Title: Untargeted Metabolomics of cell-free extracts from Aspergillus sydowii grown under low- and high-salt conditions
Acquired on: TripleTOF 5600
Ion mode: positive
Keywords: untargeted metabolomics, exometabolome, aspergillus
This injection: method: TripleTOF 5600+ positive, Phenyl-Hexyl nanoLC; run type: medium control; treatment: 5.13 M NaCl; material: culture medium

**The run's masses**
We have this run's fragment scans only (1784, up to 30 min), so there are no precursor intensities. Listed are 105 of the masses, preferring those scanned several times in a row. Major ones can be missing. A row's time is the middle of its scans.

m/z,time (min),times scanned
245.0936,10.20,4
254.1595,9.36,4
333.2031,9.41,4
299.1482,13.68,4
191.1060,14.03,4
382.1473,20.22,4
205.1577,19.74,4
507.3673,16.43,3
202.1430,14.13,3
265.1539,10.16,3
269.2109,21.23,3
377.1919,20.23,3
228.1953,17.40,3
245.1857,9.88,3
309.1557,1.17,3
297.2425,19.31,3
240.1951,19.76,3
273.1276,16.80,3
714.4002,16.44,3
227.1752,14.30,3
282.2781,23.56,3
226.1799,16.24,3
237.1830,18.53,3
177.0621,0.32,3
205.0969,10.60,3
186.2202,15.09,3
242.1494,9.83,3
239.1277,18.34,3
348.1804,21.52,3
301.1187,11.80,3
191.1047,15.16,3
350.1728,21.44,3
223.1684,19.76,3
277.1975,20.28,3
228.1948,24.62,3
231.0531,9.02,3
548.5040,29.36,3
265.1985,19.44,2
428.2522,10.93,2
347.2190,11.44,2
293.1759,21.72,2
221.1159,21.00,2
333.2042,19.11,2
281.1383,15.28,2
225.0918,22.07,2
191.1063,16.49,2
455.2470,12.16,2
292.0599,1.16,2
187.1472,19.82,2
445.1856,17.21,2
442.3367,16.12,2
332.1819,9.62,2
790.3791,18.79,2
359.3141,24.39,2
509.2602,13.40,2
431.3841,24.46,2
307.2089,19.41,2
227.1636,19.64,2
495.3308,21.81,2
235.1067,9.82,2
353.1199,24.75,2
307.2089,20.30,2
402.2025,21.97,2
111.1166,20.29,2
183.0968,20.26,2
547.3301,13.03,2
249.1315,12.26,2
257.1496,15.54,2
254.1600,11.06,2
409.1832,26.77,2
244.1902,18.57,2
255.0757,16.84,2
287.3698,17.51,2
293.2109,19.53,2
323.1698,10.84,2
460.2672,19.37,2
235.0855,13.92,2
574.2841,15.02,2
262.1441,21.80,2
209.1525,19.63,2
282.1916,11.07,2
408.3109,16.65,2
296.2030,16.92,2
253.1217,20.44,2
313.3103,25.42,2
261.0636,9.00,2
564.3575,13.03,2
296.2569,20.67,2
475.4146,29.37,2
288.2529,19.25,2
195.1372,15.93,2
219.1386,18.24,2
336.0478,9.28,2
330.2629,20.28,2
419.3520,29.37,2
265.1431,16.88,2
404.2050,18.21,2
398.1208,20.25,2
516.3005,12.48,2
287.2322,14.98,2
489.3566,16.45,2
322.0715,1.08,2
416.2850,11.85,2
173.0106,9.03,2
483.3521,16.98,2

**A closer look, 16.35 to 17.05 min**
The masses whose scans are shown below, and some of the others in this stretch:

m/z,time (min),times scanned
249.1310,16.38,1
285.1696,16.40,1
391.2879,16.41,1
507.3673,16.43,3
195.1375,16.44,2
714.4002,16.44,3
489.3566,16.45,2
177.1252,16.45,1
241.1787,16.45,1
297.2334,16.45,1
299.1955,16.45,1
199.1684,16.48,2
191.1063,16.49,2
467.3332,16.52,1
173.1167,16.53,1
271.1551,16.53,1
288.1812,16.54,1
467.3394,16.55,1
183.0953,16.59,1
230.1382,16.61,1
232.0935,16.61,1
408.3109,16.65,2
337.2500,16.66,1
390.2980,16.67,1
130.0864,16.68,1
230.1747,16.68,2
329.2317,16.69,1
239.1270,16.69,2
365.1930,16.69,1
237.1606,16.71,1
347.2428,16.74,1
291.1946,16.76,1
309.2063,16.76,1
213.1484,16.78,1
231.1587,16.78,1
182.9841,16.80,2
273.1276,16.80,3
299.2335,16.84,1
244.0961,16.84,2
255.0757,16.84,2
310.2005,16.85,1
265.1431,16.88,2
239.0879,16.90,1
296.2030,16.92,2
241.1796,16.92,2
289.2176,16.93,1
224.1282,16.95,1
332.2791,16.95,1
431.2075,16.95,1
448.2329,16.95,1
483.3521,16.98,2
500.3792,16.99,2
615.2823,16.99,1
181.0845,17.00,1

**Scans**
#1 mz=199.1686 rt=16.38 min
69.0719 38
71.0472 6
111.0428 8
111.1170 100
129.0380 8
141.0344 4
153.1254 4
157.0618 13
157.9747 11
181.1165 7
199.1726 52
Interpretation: Likely formula C12H22O2 ([M+H]+, ion C12H23O2+). This scan alone may not settle the call. (p = 0.72).
Candidates, with the chance of each:
- 1-Octen-3-yl butyrate, C=CC(CCCCC)OC(=O)CCC as [M+H]+ 11%
- CC(C)C(=O)OCC(C)(C)C(O)C(C)C as [M+H-H2O]+ 3%
- something else 86%
Assigned peaks:
- m/z 111.1170 C8H15+ (loss of C4H8O2)

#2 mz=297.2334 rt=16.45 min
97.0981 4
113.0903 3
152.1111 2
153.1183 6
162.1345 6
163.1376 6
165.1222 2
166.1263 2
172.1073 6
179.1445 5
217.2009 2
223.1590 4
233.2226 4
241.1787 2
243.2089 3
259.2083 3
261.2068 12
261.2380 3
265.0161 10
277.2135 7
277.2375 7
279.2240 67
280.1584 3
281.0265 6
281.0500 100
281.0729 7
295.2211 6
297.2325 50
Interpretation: Best ion formula, uncertain: C18H31O3+. The selected precursor is its M+2 isotope peak.

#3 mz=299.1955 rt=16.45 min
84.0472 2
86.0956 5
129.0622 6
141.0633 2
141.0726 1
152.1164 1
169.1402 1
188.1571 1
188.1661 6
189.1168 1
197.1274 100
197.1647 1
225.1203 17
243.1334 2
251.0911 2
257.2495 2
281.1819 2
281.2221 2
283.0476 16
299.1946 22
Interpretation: Likely formula C15H26N2O4 ([M+H]+, ion C15H27N2O4+). (p = 0.85). Likely class: Carboxylic acids and derivatives.
Assigned peaks:
- m/z 299.1946 C15H27N2O4+ (precursor)
- m/z 197.1274 C10H17N2O2+ (loss of C5H10O2)
- m/z 188.1661 C10H22NO2+ (loss of C5H5NO2)
- m/z 86.0956 C5H12N+

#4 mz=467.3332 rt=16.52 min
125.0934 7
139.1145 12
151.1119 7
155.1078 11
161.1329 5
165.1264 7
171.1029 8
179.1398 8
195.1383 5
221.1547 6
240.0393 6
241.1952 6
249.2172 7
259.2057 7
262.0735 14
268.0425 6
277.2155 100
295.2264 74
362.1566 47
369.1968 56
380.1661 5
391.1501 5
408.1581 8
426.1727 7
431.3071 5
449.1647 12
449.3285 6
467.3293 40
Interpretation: By mass alone: 161.1329 C12H17+, 155.1078 C9H15O2+.

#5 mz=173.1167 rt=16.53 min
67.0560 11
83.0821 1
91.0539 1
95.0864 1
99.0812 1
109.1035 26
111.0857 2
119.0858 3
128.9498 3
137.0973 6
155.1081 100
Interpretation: Likely formula C9H16O3 ([M+H]+, ion C9H17O3+). (p = 0.94).
Candidates for C9H16O3 [M+H]+, with the chance of each:
- 4-oxononanoic acid, CCCCCC(=O)CCC(=O)O 10%
- 6-(2-hydroxybutyl)oxan-2-one, CCC(O)CC1CCCC(=O)O1 6%
- something else 84%
Assigned peaks:
- m/z 155.1081 C9H15O2+ (loss of H2O)
- m/z 137.0973 C9H13O+ (loss of 2 H2O)

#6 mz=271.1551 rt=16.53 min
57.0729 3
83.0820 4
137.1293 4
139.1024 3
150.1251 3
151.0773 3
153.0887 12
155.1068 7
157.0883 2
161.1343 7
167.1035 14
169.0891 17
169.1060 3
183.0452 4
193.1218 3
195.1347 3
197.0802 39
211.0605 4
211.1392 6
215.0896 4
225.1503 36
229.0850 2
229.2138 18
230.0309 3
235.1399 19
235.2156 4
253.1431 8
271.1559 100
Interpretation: The ion is C14H23O5+. This scan alone may not settle the call.

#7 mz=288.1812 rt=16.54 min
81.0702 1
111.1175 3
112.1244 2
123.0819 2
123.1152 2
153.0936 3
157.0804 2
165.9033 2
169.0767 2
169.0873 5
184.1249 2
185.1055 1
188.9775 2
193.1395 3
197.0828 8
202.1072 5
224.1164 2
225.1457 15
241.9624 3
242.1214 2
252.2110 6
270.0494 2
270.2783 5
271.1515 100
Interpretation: Best ion formula, uncertain: C14H26NO5+. This scan alone may not settle the call. (p = 0.87).
Assigned peaks:
- m/z 271.1515 C14H23O5+ (loss of NH3)
- m/z 202.1072 C9H16NO4+ (loss of C5H10O)
- m/z 169.0873 C9H13O3+ (loss of C5H13NO2)

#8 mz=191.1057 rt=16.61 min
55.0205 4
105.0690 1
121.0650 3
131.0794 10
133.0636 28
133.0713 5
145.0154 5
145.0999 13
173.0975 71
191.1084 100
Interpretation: Likely formula C12H14O2 ([M+H]+, ion C12H15O2+). (p = 0.94).
Assigned peaks:
- m/z 191.1084 C12H15O2+ (precursor)
- m/z 173.0975 C12H13O+ (loss of H2O)
- m/z 145.0999 C11H13+ (loss of CH2O2)
- m/z 133.0636 C9H9O+ (loss of C3H6O)
- m/z 121.0650 C8H9O+ (loss of C4H6O)

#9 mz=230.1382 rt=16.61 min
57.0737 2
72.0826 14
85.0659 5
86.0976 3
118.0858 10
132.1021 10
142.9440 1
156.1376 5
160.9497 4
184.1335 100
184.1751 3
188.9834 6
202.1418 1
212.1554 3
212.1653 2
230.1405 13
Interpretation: Likely formula C11H19NO4 ([M+H]+, ion C11H20NO4+). (p = 0.99).
Assigned peaks:
- m/z 230.1405 C11H20NO4+ (precursor)
- m/z 184.1335 C10H18NO2+ (loss of CH2O2)
- m/z 156.1376 C9H18NO+ (loss of C2H2O3)
- m/z 132.1021 C6H14NO2+ (loss of C5H6O2)
- m/z 118.0858 C5H12NO2+ (loss of C6H8O2)
- m/z 85.0659 C5H9O+ (loss of C6H11NO3)

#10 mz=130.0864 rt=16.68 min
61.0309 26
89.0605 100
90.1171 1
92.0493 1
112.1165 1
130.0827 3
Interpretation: The ion is C6H12NO2+. (p = 1.00).
Assigned peaks:
- m/z 89.0605 C4H9O2+ (loss of C2H3N)

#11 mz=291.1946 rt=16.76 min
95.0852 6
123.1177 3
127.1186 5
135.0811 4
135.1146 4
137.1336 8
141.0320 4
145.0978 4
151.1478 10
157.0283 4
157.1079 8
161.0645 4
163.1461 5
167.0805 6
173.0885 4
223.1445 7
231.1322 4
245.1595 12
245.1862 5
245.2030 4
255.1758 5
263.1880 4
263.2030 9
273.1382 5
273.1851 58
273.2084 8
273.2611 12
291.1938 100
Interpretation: The ion is C18H27O3+. (p = 0.91).
Candidates for C18H26O3 [M+H]+, with the chance of each:
- oxabolone, CC12CCC3C4CCC(=O)C(O)=C4CCC3C1CCC2O 26%
- CC12CCC3C4CCC(=O)C=C4C(O)CC3C1CCC2O 4%
- something else 70%
Assigned peaks:
- m/z 291.1938 C18H27O3+ (precursor)
- m/z 273.1851 C18H25O2+ (loss of H2O)
- m/z 263.2030 C17H27O2+ (loss of CO)
- m/z 255.1758 C18H23O+ (loss of 2 H2O)
- m/z 151.1478 C11H19+ (loss of C7H8O3)
- m/z 137.1336 C10H17+ (loss of C8H10O3)
- m/z 135.0811 C9H11O+ (loss of C9H16O2)
- m/z 123.1177 C9H15+ (loss of C9H12O3)
- m/z 95.0852 C7H11+ (loss of C11H16O3)

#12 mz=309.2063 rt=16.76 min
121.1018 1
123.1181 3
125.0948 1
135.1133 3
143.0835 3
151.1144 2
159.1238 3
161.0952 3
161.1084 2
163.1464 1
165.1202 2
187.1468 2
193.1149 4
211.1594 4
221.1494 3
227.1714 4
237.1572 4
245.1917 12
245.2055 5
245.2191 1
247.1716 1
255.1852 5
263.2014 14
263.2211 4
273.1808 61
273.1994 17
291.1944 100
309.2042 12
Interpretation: Likely formula C18H28O4 ([M+H]+, ion C18H29O4+). (p = 0.90).
Assigned peaks:
- m/z 309.2042 C18H29O4+ (precursor)
- m/z 291.1944 C18H27O3+ (loss of H2O)
- m/z 263.2014 C17H27O2+ (loss of CH2O2)
- m/z 245.1917 C17H25O+ (loss of CH2O2 + H2O)

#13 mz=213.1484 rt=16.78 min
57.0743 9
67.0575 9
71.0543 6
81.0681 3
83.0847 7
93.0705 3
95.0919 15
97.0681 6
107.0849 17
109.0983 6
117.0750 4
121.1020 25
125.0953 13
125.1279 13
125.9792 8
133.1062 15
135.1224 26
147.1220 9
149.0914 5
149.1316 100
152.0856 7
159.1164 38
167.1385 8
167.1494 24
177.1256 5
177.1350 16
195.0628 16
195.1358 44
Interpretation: The ion is C12H21O3+. (p = 0.99).
Assigned peaks:
- m/z 177.1256 C12H17O+ (loss of 2 H2O)
- m/z 159.1164 C12H15+ (loss of 3 H2O)
- m/z 149.1316 C11H17+ (loss of CH2O2 + H2O)
- m/z 125.0953 C8H13O+ (loss of C4H8O2)
- m/z 121.1020 C9H13+ (loss of C3H8O3)
- m/z 107.0849 C8H11+ (loss of C4H10O3)
- m/z 83.0847 C6H11+ (loss of C6H10O3)

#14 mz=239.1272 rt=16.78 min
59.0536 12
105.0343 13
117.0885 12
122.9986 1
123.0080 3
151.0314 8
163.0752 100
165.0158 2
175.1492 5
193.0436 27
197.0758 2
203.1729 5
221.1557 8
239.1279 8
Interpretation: Likely formula C13H18O4 ([M+H]+, ion C13H19O4+). (p = 0.92).
Candidates for C13H18O4 [M+H]+, with the chance of each:
- 1-(2-hydroxypropoxy)propan-2-yl benzoate, CC(O)COCC(C)OC(=O)c1ccccc1 17%
- 1-(1-hydroxypropan-2-yloxy)propan-2-yl benzoate, CC(CO)OCC(C)OC(=O)c1ccccc1 5%
- 2-(2-hydroxypropoxy)propyl benzoate, CC(O)COC(C)COC(=O)c1ccccc1 3%
- 3-(3-hydroxypropoxy)propyl benzoate, O=C(OCCCOCCCO)c1ccccc1 3%
- something else 72%
Assigned peaks:
- m/z 239.1279 C13H19O4+ (precursor)
- m/z 163.0752 C10H11O2+ (loss of C3H8O2)
- m/z 105.0343 C7H5O+ (loss of C6H14O3)

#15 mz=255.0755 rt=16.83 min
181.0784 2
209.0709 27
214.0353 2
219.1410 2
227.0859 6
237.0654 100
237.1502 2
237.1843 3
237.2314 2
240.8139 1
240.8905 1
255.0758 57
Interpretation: Likely formula C14H10N2O3 ([M+H]+, ion C14H11N2O3+). (p = 0.97).
Candidates for C14H10N2O3 [M+H]+, with the chance of each:
- 6-(hydroxymethyl)phenazine-1-carboxylic acid, O=C(O)c1cccc2nc3c(CO)cccc3nc12 23%
- something else 77%
Assigned peaks:
- m/z 255.0758 C14H11N2O3+ (precursor)
- m/z 237.0654 C14H9N2O2+ (loss of H2O)
- m/z 209.0709 C13H9N2O+ (loss of CH2O2)

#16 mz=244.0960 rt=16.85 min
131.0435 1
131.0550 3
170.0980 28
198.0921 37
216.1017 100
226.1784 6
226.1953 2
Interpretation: Formula only (level 4): C14H13NO3, [M+H]+.
Assigned peaks:
- m/z 216.1017 C13H14NO2+ (loss of CO)
- m/z 198.0921 C13H12NO+ (loss of CH2O2)
- m/z 170.0980 C12H12N+ (loss of C2H2O3)

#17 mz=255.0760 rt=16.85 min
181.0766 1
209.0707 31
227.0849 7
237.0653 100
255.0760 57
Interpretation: Likely formula C14H10N2O3 ([M+H]+, ion C14H11N2O3+). (p = 0.97).
Candidates for C14H10N2O3 [M+H]+, with the chance of each:
- 6-(hydroxymethyl)phenazine-1-carboxylic acid, O=C(O)c1cccc2nc3c(CO)cccc3nc12 23%
- something else 77%
Assigned peaks:
- m/z 255.0760 C14H11N2O3+ (precursor)
- m/z 237.0653 C14H9N2O2+ (loss of H2O)
- m/z 209.0707 C13H9N2O+ (loss of CH2O2)

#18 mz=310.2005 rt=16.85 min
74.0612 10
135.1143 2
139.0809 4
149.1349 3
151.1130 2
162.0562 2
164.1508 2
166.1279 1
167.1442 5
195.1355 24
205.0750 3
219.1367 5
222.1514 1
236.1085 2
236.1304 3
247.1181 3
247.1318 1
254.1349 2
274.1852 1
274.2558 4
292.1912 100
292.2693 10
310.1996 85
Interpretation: The ion is C17H28NO4+. (p = 0.99).
Assigned peaks:
- m/z 310.1996 C17H28NO4+ (precursor)
- m/z 292.1912 C17H26NO3+ (loss of H2O)
- m/z 219.1367 C14H19O2+ (loss of C3H9NO2)
- m/z 167.1442 C11H19O+ (loss of C6H9NO3)
- m/z 74.0612 C3H8NO+

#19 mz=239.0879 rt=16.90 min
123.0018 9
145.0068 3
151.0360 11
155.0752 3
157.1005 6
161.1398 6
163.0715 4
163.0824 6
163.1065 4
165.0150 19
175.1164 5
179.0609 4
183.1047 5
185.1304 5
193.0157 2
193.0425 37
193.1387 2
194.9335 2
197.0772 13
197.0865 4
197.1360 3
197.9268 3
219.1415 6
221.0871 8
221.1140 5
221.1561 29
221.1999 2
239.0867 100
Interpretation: Precursor loses C2H2O to 197.0772. By mass alone: 163.1065 C6H15N2O3+.

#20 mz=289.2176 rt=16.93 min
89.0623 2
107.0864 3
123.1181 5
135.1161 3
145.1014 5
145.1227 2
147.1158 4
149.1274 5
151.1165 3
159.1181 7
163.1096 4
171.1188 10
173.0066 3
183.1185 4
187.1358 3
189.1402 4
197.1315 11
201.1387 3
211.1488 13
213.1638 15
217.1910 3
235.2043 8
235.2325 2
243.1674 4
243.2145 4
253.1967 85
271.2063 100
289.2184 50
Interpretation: The ion is C19H29O2+. (p = 1.00).
Assigned peaks:
- m/z 289.2184 C19H29O2+ (precursor)
- m/z 271.2063 C19H27O+ (loss of H2O)
- m/z 253.1967 C19H25+ (loss of 2 H2O)
- m/z 235.2043 C16H27O+ (loss of C3H2O)
- m/z 213.1638 C16H21+ (loss of C3H8O2)
- m/z 211.1488 C16H19+
- m/z 159.1181 C12H15+ (loss of C7H14O2)
- m/z 145.1014 C11H13+ (loss of C8H16O2)
- m/z 123.1181 C9H15+ (loss of C10H14O2)

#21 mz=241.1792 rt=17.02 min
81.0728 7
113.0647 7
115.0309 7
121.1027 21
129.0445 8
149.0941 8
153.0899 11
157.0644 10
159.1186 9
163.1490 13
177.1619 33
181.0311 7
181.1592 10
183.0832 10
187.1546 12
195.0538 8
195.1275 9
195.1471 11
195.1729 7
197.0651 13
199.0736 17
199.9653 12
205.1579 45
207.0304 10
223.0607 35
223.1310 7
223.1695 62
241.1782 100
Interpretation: The ion is C14H25O3+. (p = 0.97).
Assigned peaks:
- m/z 241.1782 C14H25O3+ (precursor)
- m/z 223.1695 C14H23O2+ (loss of H2O)
- m/z 205.1579 C14H21O+ (loss of 2 H2O)
- m/z 195.1729 C13H23O+ (loss of CH2O2)
- m/z 181.1592 C12H21O+ (loss of C2H4O2)
- m/z 177.1619 C13H21+ (loss of CH2O2 + H2O)
- m/z 163.1490 C12H19+ (loss of C2H6O3)
- m/z 153.0899 C9H13O2+ (loss of C5H12O)
- m/z 121.1027 C9H13+ (loss of C5H12O3)

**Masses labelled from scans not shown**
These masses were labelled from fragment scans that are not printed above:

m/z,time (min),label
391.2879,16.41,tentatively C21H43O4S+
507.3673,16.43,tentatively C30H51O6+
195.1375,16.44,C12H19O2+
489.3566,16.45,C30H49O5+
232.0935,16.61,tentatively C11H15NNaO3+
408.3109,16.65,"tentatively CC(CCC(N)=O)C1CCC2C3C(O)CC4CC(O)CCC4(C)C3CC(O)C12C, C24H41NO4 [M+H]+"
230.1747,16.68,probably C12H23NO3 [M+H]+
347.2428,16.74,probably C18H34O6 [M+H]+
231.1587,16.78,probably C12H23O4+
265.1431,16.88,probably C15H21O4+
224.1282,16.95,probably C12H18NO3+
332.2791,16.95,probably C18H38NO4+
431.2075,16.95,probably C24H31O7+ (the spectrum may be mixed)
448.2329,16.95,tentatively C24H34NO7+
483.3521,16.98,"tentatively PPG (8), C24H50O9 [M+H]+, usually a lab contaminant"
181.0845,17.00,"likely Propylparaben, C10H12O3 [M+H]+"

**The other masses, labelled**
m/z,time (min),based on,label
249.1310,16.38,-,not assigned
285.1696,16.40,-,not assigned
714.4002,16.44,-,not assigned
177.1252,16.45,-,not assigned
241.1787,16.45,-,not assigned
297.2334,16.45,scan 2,perhaps an isotope peak of C18H31O3+
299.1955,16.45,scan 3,probably C15H26N2O4 [M+H]+
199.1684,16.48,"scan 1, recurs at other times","probably C12H22O2 [M+H]+ (perhaps background, or a peak's tail)"
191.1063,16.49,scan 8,probably C12H14O2 [M+H]+
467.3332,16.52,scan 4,not assigned
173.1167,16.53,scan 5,probably C9H16O3 [M+H]+
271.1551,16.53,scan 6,probably C14H23O5+
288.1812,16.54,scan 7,tentatively C14H26NO5+
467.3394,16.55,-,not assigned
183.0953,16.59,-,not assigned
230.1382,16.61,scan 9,probably C11H19NO4 [M+H]+
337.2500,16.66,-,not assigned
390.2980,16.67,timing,probably [M+H-H2O]+ of the molecule that gives 408.3109 (C24H41NO4)
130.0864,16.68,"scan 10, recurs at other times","C6H12NO2+ (perhaps background, or a peak's tail)"
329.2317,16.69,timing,probably [M+H-H2O]+ of the molecule that gives 347.2428 (C18H34O6)
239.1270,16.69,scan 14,probably C13H18O4 [M+H]+
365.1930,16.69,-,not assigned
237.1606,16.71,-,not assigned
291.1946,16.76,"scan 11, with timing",probably [M+H-H2O]+ of the molecule that gives 309.2063 (C18H28O4)
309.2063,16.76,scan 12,probably C18H28O4 [M+H]+
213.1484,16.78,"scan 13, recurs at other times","C12H21O3+ (perhaps background, or a peak's tail)"
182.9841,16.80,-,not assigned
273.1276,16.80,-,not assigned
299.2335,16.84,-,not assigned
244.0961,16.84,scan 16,probably C14H13NO3 [M+H]+
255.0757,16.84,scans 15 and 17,probably C14H10N2O3 [M+H]+
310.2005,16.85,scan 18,C17H28NO4+
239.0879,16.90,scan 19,not assigned
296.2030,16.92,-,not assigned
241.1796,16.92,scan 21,C14H25O3+
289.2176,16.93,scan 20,C19H29O2+
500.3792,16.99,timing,"probably [M+NH4]+ of the molecule that gives 483.3521 (tentatively PPG (8)), usually a lab contaminant"
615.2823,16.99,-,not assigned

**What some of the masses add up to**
- At 16.65 min, 2 masses probably come from one molecule, tentatively CC(CCC(N)=O)C1CCC2C3C(O)CC4CC(O)CCC4(C)C3CC(O)C12C (C24H41NO4): 408.3109 [M+H]+ and 390.2980 [M+H-H2O]+.
- At 16.74 min, 2 masses probably come from one molecule, C18H34O6: 347.2428 [M+H]+ and 329.2317 [M+H-H2O]+.
- At 16.76 min, 2 masses probably come from one molecule, C18H28O4: 309.2063 [M+H]+ and 291.1946 [M+H-H2O]+.
- At 16.98 min, 2 masses probably come from one molecule, tentatively PPG (8) (C24H50O9), usually a lab contaminant: 483.3521 [M+H]+ and 500.3792 [M+NH4]+.